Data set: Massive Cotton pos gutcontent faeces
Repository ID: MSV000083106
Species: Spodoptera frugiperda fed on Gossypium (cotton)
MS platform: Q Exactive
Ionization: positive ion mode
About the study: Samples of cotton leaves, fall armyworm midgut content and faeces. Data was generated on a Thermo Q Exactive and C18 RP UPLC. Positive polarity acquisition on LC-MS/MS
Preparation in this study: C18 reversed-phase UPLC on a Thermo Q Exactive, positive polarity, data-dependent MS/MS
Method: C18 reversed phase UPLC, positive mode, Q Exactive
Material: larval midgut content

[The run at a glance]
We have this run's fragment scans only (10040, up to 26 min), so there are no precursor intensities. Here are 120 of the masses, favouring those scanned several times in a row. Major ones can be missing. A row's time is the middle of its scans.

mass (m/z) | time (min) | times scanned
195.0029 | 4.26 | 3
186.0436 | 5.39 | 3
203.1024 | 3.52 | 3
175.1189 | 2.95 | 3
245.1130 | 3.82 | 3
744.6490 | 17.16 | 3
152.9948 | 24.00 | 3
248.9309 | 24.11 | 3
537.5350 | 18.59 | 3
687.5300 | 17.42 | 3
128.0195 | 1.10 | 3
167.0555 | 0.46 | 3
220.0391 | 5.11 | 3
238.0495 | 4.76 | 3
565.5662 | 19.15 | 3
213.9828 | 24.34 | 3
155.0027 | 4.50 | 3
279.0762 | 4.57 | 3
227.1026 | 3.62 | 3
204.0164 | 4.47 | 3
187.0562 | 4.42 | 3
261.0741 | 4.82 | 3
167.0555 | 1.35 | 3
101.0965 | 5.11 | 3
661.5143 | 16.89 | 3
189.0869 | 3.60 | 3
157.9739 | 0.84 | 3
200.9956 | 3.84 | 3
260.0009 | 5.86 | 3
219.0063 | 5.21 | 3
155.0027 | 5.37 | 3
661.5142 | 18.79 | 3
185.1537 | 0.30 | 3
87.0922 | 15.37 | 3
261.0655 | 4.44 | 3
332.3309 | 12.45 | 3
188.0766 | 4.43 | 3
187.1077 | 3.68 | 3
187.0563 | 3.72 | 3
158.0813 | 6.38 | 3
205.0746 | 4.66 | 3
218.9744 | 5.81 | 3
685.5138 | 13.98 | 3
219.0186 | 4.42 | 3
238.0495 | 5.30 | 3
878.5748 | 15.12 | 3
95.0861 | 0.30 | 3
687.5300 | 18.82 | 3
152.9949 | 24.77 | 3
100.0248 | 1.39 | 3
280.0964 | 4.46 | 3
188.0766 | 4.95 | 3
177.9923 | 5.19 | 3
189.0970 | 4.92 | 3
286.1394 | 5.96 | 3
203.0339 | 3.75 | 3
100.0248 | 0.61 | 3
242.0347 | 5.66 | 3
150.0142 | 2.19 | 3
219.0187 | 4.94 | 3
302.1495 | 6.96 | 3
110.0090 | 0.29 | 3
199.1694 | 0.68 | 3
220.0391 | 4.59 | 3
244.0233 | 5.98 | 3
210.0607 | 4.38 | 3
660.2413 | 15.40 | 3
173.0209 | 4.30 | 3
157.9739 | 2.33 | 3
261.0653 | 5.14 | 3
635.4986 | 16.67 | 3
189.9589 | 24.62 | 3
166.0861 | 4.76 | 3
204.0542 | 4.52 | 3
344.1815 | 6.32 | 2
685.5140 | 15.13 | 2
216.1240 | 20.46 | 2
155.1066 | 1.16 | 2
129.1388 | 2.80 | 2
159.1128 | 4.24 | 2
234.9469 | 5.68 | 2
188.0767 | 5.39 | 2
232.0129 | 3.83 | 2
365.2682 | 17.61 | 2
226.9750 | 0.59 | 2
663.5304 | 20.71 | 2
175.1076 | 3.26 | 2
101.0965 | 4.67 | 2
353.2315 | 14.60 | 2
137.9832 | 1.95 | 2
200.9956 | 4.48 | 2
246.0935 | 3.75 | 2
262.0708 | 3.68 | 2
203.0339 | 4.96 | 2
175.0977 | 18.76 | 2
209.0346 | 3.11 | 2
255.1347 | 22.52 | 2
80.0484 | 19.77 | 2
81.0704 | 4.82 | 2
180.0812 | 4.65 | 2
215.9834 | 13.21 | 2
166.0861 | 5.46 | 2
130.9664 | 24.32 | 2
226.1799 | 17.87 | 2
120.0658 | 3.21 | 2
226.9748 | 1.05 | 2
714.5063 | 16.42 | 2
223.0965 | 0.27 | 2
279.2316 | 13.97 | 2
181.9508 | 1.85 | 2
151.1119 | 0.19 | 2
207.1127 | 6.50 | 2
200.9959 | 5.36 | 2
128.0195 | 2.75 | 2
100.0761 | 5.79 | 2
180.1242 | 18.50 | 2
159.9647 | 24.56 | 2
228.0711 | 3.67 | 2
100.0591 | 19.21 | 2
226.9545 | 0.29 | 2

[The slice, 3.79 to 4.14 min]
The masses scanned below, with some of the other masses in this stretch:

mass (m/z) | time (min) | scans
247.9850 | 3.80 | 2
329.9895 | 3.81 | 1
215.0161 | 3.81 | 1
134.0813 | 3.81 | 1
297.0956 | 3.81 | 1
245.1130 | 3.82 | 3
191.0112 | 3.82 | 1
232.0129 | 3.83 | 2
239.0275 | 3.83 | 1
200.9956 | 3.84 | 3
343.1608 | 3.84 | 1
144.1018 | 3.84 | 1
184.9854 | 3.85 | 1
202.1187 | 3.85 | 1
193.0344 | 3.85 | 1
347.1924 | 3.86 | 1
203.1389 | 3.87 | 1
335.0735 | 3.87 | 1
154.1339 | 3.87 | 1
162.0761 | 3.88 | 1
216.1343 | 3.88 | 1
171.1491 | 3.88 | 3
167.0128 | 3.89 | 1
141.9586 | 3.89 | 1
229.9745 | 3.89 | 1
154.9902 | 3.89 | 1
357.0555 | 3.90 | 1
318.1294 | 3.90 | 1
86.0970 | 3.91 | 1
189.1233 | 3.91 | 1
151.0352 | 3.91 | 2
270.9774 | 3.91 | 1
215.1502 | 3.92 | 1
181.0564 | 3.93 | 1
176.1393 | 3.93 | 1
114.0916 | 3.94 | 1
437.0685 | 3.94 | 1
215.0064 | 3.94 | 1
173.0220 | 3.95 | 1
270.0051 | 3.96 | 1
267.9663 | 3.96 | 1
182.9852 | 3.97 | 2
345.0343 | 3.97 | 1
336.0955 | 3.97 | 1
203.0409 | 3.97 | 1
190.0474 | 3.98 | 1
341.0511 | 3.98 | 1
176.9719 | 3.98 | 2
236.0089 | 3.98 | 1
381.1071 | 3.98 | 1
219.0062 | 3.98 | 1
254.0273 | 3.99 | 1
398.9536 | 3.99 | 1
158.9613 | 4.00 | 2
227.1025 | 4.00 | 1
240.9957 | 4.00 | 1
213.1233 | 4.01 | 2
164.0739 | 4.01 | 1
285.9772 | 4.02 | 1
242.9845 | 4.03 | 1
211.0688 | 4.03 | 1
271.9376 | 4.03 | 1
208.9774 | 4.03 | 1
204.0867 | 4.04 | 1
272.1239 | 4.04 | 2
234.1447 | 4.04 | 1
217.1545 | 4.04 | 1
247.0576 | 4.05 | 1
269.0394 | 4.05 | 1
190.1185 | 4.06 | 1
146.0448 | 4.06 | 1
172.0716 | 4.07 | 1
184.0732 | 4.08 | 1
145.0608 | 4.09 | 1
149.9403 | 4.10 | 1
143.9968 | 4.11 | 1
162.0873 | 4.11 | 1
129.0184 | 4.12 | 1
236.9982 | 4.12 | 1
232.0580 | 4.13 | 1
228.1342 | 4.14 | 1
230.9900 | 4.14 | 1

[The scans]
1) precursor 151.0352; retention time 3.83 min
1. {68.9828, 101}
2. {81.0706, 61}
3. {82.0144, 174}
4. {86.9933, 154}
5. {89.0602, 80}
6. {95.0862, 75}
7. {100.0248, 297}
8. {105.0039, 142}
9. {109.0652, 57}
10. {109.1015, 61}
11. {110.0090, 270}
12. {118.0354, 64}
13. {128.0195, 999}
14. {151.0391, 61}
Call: Likely magnesium adduct ion: MgC5H7N2O2+. (p = 0.79)

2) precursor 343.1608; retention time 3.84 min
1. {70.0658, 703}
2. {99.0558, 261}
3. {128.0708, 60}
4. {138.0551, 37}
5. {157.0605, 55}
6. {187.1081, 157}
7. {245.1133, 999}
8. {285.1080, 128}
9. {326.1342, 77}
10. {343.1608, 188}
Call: Ion C14H23N4O6+, likely [M+H]+ of C14H22N4O6; structure open. (p = 0.87).
Peak formulas, by exact mass: m/z 70.0658 C4H8N+; m/z 99.0558 C4H7N2O+; m/z 128.0708 C6H10NO2+; m/z 157.0605 C6H9N2O3+; m/z 187.1081 C8H15N2O3+; m/z 245.1133 C10H17N2O5+ (loss of C4H6N2O); m/z 285.1080 C12H17N2O6+ (loss of C2H6N2); m/z 343.1608 C14H23N4O6+ (precursor)

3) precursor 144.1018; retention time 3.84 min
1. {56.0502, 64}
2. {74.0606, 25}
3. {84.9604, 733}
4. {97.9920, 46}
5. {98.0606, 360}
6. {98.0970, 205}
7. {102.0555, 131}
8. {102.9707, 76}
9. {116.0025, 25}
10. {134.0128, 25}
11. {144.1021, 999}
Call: Ion formula C7H14NO2+; adduct and structure open.

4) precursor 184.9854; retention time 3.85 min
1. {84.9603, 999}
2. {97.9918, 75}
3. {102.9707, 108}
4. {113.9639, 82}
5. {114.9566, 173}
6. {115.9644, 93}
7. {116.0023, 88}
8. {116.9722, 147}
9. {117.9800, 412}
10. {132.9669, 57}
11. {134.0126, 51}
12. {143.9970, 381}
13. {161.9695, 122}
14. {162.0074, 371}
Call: Likely inorganic or metal-containing ion. (p = 0.80)

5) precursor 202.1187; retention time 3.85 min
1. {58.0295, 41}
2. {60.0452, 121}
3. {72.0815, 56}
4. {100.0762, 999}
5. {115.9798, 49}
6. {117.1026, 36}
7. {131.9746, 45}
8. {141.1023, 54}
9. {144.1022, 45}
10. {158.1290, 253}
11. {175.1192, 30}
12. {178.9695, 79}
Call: Ion formula C8H16N3O3+; adduct and structure open. (p = 0.95).
Peak formulas, by exact mass: m/z 58.0295 C2H4NO+; m/z 60.0452 C2H6NO+; m/z 72.0815 C4H10N+; m/z 100.0762 C5H10NO+; m/z 141.1023 C7H13N2O+ (loss of CH3NO2); m/z 144.1022 C7H14NO2+ (loss of CH2N2O); m/z 158.1290 C7H16N3O+ (loss of CO2)

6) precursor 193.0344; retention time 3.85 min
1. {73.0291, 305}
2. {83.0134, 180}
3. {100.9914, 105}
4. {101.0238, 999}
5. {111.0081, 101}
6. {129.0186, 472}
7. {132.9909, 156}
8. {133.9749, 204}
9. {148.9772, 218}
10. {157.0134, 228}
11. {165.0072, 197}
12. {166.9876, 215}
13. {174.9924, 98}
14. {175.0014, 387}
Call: Ion C6H9O7+, likely [M+H]+ of C6H8O7; structure open. (p = 0.98).
Chance of each structure for C6H8O7 [M+H]+: Glucaro-1,4-lactone, O=C1OC(C(O)C(=O)O)C(O)C1O, p=0.04; Isocitric acid, O=C(O)CC(C(=O)O)C(O)C(=O)O, p=0.04; 5-dehydro-4-deoxy-glucaric acid, O=C(O)C(=O)CC(O)C(O)C(=O)O, p=0.04; 2,3,4-trihydroxy-5,6-dioxohexanoic acid, O=CC(=O)C(O)C(O)C(O)C(=O)O, p=0.03; not listed, p=0.85
Peak formulas, by exact mass: m/z 73.0291 C3H5O2+; m/z 83.0134 C4H3O2+; m/z 101.0238 C4H5O3+ (loss of C2H4O4); m/z 111.0081 C5H3O3+; m/z 129.0186 C5H5O4+ (loss of CH2O2 + H2O); m/z 157.0134 C6H5O5+ (loss of 2 H2O)

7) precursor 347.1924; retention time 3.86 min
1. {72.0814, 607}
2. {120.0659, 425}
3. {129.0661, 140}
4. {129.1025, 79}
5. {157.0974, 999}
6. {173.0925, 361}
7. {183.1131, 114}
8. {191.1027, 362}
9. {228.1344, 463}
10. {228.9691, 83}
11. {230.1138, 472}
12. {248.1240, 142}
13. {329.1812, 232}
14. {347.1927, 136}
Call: Ion C14H27N4O6+, likely [M+H]+ of C14H26N4O6; structure open. (p = 1.00). Likely class: Polypeptides.
Chance of each structure for C14H26N4O6 [M+H]+: CC(NC(=O)CNC(=O)C(N)C(C)C)C(=O)NC(C(=O)O)C(C)O (in silico), p=0.22; not listed, p=0.78
Peak formulas, by exact mass: m/z 72.0814 C4H10N+; m/z 120.0659 C4H10NO3+; m/z 129.0661 C5H9N2O2+; m/z 129.1025 C6H13N2O+; m/z 157.0974 C7H13N2O2+; m/z 173.0925 C7H13N2O3+; m/z 183.1131 C9H15N2O2+; m/z 191.1027 C7H15N2O4+; m/z 228.1344 C10H18N3O3+; m/z 230.1138 C9H16N3O4+; m/z 248.1240 C9H18N3O5+ (loss of C5H9NO); m/z 347.1927 C14H27N4O6+ (precursor)

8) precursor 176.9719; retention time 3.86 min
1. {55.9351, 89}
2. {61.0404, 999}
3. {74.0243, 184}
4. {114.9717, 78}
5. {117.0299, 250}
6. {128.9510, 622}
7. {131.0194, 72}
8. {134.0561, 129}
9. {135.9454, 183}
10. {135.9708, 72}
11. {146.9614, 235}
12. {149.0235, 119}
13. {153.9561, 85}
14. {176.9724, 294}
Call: Likely inorganic or metal-containing ion. (p = 0.80)

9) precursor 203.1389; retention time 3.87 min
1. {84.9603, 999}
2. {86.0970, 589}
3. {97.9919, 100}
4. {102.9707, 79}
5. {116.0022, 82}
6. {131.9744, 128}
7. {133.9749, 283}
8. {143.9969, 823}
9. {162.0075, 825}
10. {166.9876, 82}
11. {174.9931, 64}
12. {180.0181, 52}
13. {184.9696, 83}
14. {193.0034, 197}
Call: Tentative composition C9H19N2O3+. The call may need more than this one scan. Some main peaks are unassigned, so the spectrum may be mixed.

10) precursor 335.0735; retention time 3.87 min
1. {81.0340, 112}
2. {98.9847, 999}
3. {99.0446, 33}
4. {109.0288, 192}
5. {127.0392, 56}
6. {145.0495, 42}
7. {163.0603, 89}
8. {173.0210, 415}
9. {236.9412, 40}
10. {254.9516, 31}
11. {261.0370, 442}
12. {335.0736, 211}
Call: Ion C9H20O11P+, likely [M+H]+ of C9H19O11P; structure open. (p = 1.00). Likely class: Glycerophospholipids.
Chance of each structure for C9H19O11P [M+H]+: Glycerylphosphoinositol, O=P(O)(OCC(O)CO)OC1C(O)C(O)C(O)C(O)C1O, p=0.39; O=P(O)(OCC(O)CO)OC1OC(CO)C(O)C(O)C1O, p=0.04; O=P(O)(OC(CO)CO)OC1C(O)C(O)C(O)C(O)C1O (in silico), p=0.03; not listed, p=0.54
Peak formulas, by exact mass: m/z 81.0340 C5H5O+; m/z 98.9847 H4O4P+; m/z 109.0288 C6H5O2+; m/z 127.0392 C6H7O3+; m/z 145.0495 C6H9O4+; m/z 163.0603 C6H11O5+; m/z 173.0210 C3H10O6P+; m/z 261.0370 C6H14O9P+ (loss of C3H6O2); m/z 335.0736 C9H20O11P+ (precursor)

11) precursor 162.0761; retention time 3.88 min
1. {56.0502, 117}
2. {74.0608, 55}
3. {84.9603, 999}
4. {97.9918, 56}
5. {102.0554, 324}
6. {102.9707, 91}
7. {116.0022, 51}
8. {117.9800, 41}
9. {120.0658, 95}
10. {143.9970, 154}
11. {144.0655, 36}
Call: Ion C6H12NO4+, likely [M+H]+ of C6H11NO4; structure open. Some main peaks are unassigned, so the spectrum may be mixed.

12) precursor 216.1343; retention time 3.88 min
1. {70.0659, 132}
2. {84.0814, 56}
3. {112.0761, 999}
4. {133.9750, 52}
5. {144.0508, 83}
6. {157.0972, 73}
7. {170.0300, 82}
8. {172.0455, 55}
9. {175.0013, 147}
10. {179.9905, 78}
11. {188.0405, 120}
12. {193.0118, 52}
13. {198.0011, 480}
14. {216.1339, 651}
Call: Tentative composition C9H18N3O3+. (p = 0.63).
Peak formulas, by exact mass: m/z 70.0659 C4H8N+; m/z 84.0814 C5H10N+; m/z 112.0761 C6H10NO+; m/z 157.0972 C7H13N2O2+ (loss of C2H5NO); m/z 216.1339 C9H18N3O3+ (precursor)

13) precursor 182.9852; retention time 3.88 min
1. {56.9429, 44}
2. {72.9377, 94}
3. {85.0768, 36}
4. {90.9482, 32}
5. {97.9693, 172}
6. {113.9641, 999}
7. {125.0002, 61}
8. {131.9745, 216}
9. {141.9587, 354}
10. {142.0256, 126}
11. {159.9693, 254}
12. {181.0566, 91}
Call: Likely inorganic or metal-containing ion. (p = 0.80)

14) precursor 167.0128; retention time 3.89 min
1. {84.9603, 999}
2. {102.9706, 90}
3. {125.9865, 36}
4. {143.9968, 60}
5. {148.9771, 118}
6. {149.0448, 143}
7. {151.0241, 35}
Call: Likely calcium adduct ion: CaC5H7N2O2+. (p = 0.51)

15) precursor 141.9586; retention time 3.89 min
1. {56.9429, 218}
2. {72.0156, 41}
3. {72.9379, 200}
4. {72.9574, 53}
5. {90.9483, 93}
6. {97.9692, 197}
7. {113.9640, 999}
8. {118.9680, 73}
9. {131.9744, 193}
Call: Likely inorganic or metal-containing ion. (p = 0.80)

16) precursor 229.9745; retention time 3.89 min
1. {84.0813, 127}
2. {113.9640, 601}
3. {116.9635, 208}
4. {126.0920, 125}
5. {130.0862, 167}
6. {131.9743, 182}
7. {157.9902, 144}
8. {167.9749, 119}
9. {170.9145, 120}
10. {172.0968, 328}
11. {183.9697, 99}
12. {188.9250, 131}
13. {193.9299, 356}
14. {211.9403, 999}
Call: Likely inorganic or metal-containing ion. (p = 0.80)

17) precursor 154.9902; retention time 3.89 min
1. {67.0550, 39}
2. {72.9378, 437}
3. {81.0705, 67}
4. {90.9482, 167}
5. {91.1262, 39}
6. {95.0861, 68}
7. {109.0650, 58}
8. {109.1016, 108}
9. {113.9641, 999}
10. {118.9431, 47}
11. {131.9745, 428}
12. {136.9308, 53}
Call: Likely inorganic or metal-containing ion. (p = 0.80)

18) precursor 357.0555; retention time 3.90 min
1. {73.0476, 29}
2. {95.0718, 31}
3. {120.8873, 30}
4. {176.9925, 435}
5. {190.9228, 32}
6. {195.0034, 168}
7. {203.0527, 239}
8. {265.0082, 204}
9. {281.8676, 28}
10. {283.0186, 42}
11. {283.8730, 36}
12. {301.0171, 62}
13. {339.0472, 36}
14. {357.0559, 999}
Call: Appears at about the same time as scan 10, and together they fit one molecule, C9H19O11P, as [M+H]+ there and [M+Na]+ here. So this ion is probably C9H19NaO11P+.
Chance of each structure for C9H19O11P [M+Na]+: Glycerylphosphoinositol, O=P(O)(OCC(O)CO)OC1C(O)C(O)C(O)C(O)C1O, p=0.38; O=P(O)(OC(CO)CO)OC1C(O)C(O)C(O)C(O)C1O (in silico), p=0.05; O=P(O)(OCC(O)CO)OC1OC(CO)C(O)C(O)C1O, p=0.04; not listed, p=0.53
Peak formulas, by exact mass: m/z 176.9925 C3H7NaO5P+; m/z 195.0034 C3H9NaO6P+; m/z 203.0527 C6H12NaO6+; m/z 265.0082 C6H11NaO8P+ (loss of C3H8O3); m/z 283.0186 C6H13NaO9P+ (loss of C3H6O2); m/z 339.0472 C9H17NaO10P+ (loss of H2O); m/z 357.0559 C9H19NaO11P+ (precursor)

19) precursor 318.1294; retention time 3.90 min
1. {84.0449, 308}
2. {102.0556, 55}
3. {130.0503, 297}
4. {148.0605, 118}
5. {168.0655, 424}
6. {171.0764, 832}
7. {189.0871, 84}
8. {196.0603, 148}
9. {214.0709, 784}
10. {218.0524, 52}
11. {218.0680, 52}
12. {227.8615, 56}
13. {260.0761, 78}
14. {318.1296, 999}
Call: Ion C12H20N3O7+, likely [M+H]+ of C12H19N3O7; structure open. (p = 0.92). Likely class: Carboxylic acids and derivatives.
Peak formulas, by exact mass: m/z 84.0449 C4H6NO+; m/z 102.0556 C4H8NO2+; m/z 130.0503 C5H8NO3+; m/z 148.0605 C5H10NO4+; m/z 168.0655 C8H10NO3+; m/z 171.0764 C7H11N2O3+; m/z 189.0871 C7H13N2O4+; m/z 196.0603 C9H10NO4+; m/z 214.0709 C9H12NO5+; m/z 260.0761 C10H14NO7+ (loss of C2H6N2); m/z 318.1296 C12H20N3O7+ (precursor)

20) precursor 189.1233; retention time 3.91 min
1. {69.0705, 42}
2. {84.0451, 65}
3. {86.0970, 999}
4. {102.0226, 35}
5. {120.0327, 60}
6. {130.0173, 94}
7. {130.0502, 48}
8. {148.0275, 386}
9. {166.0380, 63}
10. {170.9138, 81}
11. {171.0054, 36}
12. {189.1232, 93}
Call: Ion C8H17N2O3+, likely [M+H]+ of C8H16N2O3; structure open. (p = 0.98). Likely class: Carboxylic acids and derivatives.
Chance of each structure for C8H16N2O3 [M+H]+: Gly-Ile, CCC(C)C(NC(=O)CN)C(=O)O, p=0.14; not listed, p=0.86
Peak formulas, by exact mass: m/z 69.0705 C5H9+; m/z 84.0451 C4H6NO+; m/z 86.0970 C5H12N+; m/z 130.0502 C5H8NO3+ (loss of C3H9N); m/z 189.1232 C8H17N2O3+ (precursor)

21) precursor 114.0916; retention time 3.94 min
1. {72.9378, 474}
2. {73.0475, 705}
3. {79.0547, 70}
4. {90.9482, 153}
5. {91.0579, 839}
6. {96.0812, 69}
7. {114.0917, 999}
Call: Ion formula C6H12NO+; adduct and structure open. This scan alone may not settle the call. Some main peaks are unassigned, so the spectrum may be mixed.

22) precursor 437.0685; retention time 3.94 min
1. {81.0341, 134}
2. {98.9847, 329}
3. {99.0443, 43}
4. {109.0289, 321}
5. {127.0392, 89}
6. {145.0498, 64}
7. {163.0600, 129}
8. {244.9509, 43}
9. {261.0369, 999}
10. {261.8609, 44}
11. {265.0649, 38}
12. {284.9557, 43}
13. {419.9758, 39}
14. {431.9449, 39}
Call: Ion C12H22O15P+, likely [M+H]+ of C12H21O15P; structure open. (p = 0.98). Likely class: Organooxygen compounds.
Chance of each structure for C12H21O15P [M+H]+: O=C(O)C1OC(OC2C(O)C(O)C(O)C(OP(=O)(O)O)C2O)C(O)C(O)C1O (in silico), p=0.06; O=C(O)C1OC(OC2C(O)C(O)C(O)C(O)C2OP(=O)(O)O)C(O)C(O)C1O (in silico), p=0.05; not listed, p=0.89
Peak formulas, by exact mass: m/z 81.0341 C5H5O+; m/z 98.9847 H4O4P+; m/z 99.0443 C5H7O2+; m/z 109.0289 C6H5O2+; m/z 127.0392 C6H7O3+; m/z 145.0498 C6H9O4+; m/z 163.0600 C6H11O5+; m/z 261.0369 C6H14O9P+

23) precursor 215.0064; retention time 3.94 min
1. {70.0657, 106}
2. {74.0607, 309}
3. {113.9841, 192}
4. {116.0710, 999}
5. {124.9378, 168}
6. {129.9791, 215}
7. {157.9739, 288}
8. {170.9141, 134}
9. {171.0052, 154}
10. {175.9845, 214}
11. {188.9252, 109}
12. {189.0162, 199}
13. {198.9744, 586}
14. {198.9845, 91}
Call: No confident formula. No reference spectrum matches.

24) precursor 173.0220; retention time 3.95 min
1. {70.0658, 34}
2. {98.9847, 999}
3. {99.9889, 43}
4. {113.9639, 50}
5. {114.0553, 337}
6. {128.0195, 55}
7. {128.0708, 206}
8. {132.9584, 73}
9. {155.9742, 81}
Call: Ion C3H10O6P+, likely [M+H]+ of C3H9O6P; structure open. (p = 0.86).
Chance of each structure for C3H9O6P [M+H]+: Glycerol 2-phosphate, O=P(O)(O)OC(CO)CO, p=0.19; Glycerol 3-phosphate, O=P(O)(O)OCC(O)CO, p=0.04; not listed, p=0.77
Peak formulas, by exact mass: m/z 98.9847 H4O4P+ (loss of C3H6O2)

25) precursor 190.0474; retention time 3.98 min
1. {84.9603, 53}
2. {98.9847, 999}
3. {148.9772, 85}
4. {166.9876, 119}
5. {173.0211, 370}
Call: [M+NH4]+ of C3H9O6P; a weak lead is Glycerol 3-phosphate, O=P(O)(O)OCC(O)CO or something close to it. (p = 0.55).
Chance of each structure for C3H9O6P [M+NH4]+: Glycerol 3-phosphate, O=P(O)(O)OCC(O)CO, p=0.24; Glycerol 2-phosphate, O=P(O)(O)OC(CO)CO, p=0.24; 1,1-dihydroxypropan-2-yl dihydrogen phosphate, CC(OP(=O)(O)O)C(O)O, p=0.03; not listed, p=0.49
Peak formulas, by exact mass: m/z 98.9847 H4O4P+ (loss of C3H9NO2); m/z 173.0211 C3H10O6P+ (loss of NH3)

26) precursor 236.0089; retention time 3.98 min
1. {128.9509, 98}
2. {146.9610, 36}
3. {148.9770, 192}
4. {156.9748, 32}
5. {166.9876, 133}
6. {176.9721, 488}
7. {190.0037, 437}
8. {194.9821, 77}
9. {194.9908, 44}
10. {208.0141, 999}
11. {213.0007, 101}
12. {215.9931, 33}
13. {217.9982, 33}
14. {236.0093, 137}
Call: Likely inorganic or metal-containing ion. (p = 0.80)

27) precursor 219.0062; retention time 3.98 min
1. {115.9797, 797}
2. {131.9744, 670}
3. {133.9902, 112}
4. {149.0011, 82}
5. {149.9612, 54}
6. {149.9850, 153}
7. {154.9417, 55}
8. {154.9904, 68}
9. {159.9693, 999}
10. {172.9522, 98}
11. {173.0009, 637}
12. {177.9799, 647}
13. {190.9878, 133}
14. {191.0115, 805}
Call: Likely inorganic or metal-containing ion. (p = 0.80)

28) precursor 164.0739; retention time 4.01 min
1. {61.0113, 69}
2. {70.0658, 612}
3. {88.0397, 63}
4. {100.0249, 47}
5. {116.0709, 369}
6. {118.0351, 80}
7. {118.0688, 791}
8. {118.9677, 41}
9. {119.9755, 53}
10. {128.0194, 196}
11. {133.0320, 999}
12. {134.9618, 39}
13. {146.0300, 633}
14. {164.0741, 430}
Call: Ion formula C6H14NO2S+; adduct and structure open. (p = 1.00). Likely class: Carboxylic acids and derivatives.
Peak formulas, by exact mass: m/z 61.0113 C2H5S+; m/z 70.0658 C4H8N+ (loss of C2H6O2S); m/z 88.0397 C3H6NO2+ (loss of C3H8S); m/z 116.0709 C5H10NO2+ (loss of CH4S); m/z 118.0688 C5H12NS+ (loss of CH2O2); m/z 133.0320 C5H9O2S+ (loss of CH5N); m/z 164.0741 C6H14NO2S+ (precursor)

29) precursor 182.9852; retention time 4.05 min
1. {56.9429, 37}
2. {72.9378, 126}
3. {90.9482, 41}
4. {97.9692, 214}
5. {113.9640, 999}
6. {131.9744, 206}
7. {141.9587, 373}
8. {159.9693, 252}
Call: Likely inorganic or metal-containing ion. (p = 0.80)

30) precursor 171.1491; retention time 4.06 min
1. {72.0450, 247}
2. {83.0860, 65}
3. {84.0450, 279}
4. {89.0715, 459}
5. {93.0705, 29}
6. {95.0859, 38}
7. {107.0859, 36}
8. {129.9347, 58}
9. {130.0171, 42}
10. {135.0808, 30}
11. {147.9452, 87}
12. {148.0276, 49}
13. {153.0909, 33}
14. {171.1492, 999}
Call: Ion C9H19N2O+, likely [M+H]+ of C9H18N2O; structure open. (p = 0.82).
Chance of each structure for C9H18N2O [M+H]+: 3-Cyclohexyl-1,1-dimethylurea, CN(C)C(=O)NC1CCCCC1, p=0.25; not listed, p=0.75
Peak formulas, by exact mass: m/z 72.0450 C3H6NO+ (loss of C6H13N); m/z 83.0860 C6H11+ (loss of C3H8N2O); m/z 84.0450 C4H6NO+ (loss of C5H13N); m/z 89.0715 C3H9N2O+ (loss of C6H10); m/z 93.0705 C7H9+; m/z 95.0859 C7H11+ (loss of C2H8N2O); m/z 107.0859 C8H11+; m/z 171.1492 C9H19N2O+ (precursor)

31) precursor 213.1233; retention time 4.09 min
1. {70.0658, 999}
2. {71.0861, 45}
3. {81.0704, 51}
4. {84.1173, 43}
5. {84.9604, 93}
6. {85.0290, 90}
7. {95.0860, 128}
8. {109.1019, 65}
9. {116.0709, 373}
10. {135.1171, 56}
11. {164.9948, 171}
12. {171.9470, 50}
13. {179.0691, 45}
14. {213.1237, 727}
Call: [M+H]+ of C10H16N2O3; a weak lead is Pro-Pro, O=C(O)C1CCCN1C(=O)C1CCCN1 or something close to it. (p = 0.50). Likely class: Carboxylic acids and derivatives.
Chance of each structure for C10H16N2O3 [M+H]+: Pro-Pro, O=C(O)C1CCCN1C(=O)C1CCCN1, p=0.31; 2-cyclopropyl-2-(pyrrolidine-2-carbonylamino)acetic acid, O=C(NC(C(=O)O)C1CC1)C1CCCN1, p=0.03; not listed, p=0.66
Peak formulas, by exact mass: m/z 70.0658 C4H8N+; m/z 71.0861 C5H11+; m/z 81.0704 C6H9+; m/z 85.0290 C4H5O2+; m/z 95.0860 C7H11+; m/z 109.1019 C8H13+; m/z 116.0709 C5H10NO2+ (loss of C5H7NO); m/z 213.1237 C10H17N2O3+ (precursor)

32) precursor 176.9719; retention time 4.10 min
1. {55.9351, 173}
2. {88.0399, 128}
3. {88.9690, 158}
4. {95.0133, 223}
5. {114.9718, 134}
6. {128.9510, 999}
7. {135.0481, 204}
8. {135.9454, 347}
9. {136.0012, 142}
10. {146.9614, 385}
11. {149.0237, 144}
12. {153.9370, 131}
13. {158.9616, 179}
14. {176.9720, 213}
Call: Likely inorganic or metal-containing ion. (p = 0.80)

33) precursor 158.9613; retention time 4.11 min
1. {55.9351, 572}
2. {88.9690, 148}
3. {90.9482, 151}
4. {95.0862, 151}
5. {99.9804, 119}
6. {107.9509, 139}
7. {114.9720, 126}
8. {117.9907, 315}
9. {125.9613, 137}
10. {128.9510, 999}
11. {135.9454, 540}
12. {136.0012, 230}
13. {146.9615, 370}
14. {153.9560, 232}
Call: Likely salt cluster ion. (p = 0.80)

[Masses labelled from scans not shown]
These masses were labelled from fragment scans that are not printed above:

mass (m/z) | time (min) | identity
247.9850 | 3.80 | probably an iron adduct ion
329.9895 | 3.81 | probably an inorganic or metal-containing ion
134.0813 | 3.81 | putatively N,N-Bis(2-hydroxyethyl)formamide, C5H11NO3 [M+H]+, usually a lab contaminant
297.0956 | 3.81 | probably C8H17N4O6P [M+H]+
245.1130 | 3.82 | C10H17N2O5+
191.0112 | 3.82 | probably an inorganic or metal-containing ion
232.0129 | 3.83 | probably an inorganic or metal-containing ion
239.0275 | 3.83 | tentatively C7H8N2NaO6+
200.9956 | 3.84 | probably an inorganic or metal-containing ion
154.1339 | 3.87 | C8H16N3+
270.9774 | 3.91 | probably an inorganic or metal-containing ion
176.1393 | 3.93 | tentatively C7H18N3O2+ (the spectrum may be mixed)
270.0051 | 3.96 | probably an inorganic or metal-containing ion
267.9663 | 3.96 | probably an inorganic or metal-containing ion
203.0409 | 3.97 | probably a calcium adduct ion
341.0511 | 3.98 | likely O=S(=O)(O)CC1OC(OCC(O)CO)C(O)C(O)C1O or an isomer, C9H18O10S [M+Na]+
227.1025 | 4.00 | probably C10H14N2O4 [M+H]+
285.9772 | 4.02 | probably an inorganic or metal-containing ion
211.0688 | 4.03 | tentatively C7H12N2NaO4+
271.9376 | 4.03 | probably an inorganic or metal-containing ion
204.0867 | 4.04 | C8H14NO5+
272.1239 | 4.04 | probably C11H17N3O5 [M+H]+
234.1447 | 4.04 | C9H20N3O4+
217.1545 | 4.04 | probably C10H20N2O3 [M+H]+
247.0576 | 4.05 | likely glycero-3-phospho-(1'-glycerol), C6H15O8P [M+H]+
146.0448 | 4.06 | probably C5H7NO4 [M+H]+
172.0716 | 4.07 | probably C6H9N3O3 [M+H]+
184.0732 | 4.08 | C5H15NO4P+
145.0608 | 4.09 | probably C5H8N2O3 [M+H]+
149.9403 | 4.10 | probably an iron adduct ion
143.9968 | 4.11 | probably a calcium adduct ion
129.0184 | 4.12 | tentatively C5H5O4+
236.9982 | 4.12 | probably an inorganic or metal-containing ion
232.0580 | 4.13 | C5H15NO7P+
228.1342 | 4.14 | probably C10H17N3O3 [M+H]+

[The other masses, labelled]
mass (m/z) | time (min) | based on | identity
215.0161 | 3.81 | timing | probably [M+Na]+ of the molecule that gives 193.0344 (C6H8O7)
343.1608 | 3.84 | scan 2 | probably C14H22N4O6 [M+H]+
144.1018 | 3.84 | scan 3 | probably C7H14NO2+
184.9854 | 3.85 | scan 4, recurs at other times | probably an inorganic or metal-containing ion (perhaps background, or a peak's tail)
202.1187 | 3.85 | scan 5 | C8H16N3O3+
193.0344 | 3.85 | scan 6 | probably C6H8O7 [M+H]+
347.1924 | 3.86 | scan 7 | probably C14H26N4O6 [M+H]+
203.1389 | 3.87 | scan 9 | tentatively C9H19N2O3+ (the spectrum may be mixed)
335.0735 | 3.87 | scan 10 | probably C9H19O11P [M+H]+
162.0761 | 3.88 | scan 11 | probably C6H11NO4 [M+H]+ (the spectrum may be mixed)
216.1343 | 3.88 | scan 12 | tentatively C9H18N3O3+
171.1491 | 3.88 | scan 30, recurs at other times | probably C9H18N2O [M+H]+ (perhaps background, or a peak's tail)
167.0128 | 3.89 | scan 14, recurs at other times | probably a calcium adduct ion (perhaps background, or a peak's tail)
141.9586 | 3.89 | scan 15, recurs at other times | probably an inorganic or metal-containing ion (perhaps background, or a peak's tail)
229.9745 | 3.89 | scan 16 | probably an inorganic or metal-containing ion
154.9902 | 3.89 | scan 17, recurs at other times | probably an inorganic or metal-containing ion (perhaps background, or a peak's tail)
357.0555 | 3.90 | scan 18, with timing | probably [M+Na]+ of the molecule that gives 335.0735 (C9H19O11P)
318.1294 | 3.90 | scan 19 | probably C12H19N3O7 [M+H]+
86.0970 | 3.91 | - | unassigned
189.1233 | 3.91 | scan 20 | probably C8H16N2O3 [M+H]+
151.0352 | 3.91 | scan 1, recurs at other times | probably a magnesium adduct ion (perhaps background, or a peak's tail)
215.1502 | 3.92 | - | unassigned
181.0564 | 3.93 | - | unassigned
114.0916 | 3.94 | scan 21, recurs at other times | probably C6H12NO+ (the spectrum may be mixed) (perhaps background, or a peak's tail)
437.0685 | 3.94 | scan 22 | probably C12H21O15P [M+H]+
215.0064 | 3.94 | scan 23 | unassigned
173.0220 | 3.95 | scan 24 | probably C3H9O6P [M+H]+
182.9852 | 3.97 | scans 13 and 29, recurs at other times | probably an inorganic or metal-containing ion (perhaps background, or a peak's tail)
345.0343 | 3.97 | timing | probably [2M+H]+ of the molecule that gives 190.0474 (tentatively Glycerol 3-phosphate or an isomer)
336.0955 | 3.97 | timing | probably [M+NH4]+ of the molecule that gives 341.0511 (likely O=S(=O)(O)CC1OC(OCC(O)CO)C(O)C(O)C1O or an isomer)
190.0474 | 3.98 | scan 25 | tentatively Glycerol 3-phosphate or an isomer, C3H9O6P [M+NH4]+
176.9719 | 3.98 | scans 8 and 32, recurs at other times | probably an inorganic or metal-containing ion (perhaps background, or a peak's tail)
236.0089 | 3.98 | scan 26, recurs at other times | probably an inorganic or metal-containing ion (perhaps background, or a peak's tail)
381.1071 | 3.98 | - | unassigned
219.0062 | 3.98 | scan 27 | probably an inorganic or metal-containing ion
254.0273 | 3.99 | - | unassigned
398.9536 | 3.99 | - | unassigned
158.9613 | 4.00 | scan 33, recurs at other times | probably a salt cluster ion (perhaps background, or a peak's tail)
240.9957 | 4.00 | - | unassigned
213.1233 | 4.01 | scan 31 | tentatively Pro-Pro or an isomer, C10H16N2O3 [M+H]+
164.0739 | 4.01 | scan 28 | C6H14NO2S+
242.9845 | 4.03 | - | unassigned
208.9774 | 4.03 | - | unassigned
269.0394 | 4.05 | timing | probably [M+Na]+ of the molecule that gives 247.0576 (likely glycero-3-phospho-(1'-glycerol))
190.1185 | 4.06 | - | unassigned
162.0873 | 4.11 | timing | probably [M+NH4]+ of the molecule that gives 145.0608 (C5H8N2O3)
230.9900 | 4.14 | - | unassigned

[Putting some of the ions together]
- At 3.85 min, 2 masses probably come from one molecule, C6H8O7: 193.0344 [M+H]+ and 215.0161 [M+Na]+.
- At 3.87 min, 2 masses probably come from one molecule, C9H19O11P: 335.0735 [M+H]+ and 357.0555 [M+Na]+.
- At 3.98 min, 2 masses probably come from one molecule, tentatively Glycerol 3-phosphate or an isomer (C3H9O6P): 190.0474 [M+NH4]+ and 345.0343 [2M+H]+.
- At 3.98 min, 2 masses probably come from one molecule, likely O=S(=O)(O)CC1OC(OCC(O)CO)C(O)C(O)C1O or an isomer (C9H18O10S): 341.0511 [M+Na]+ and 336.0955 [M+NH4]+.
- At 4.05 min, 2 masses probably come from one molecule, likely glycero-3-phospho-(1'-glycerol) (C6H15O8P): 247.0576 [M+H]+ and 269.0394 [M+Na]+.
- At 4.09 min, 2 masses probably come from one molecule, C5H8N2O3: 145.0608 [M+H]+ and 162.0873 [M+NH4]+.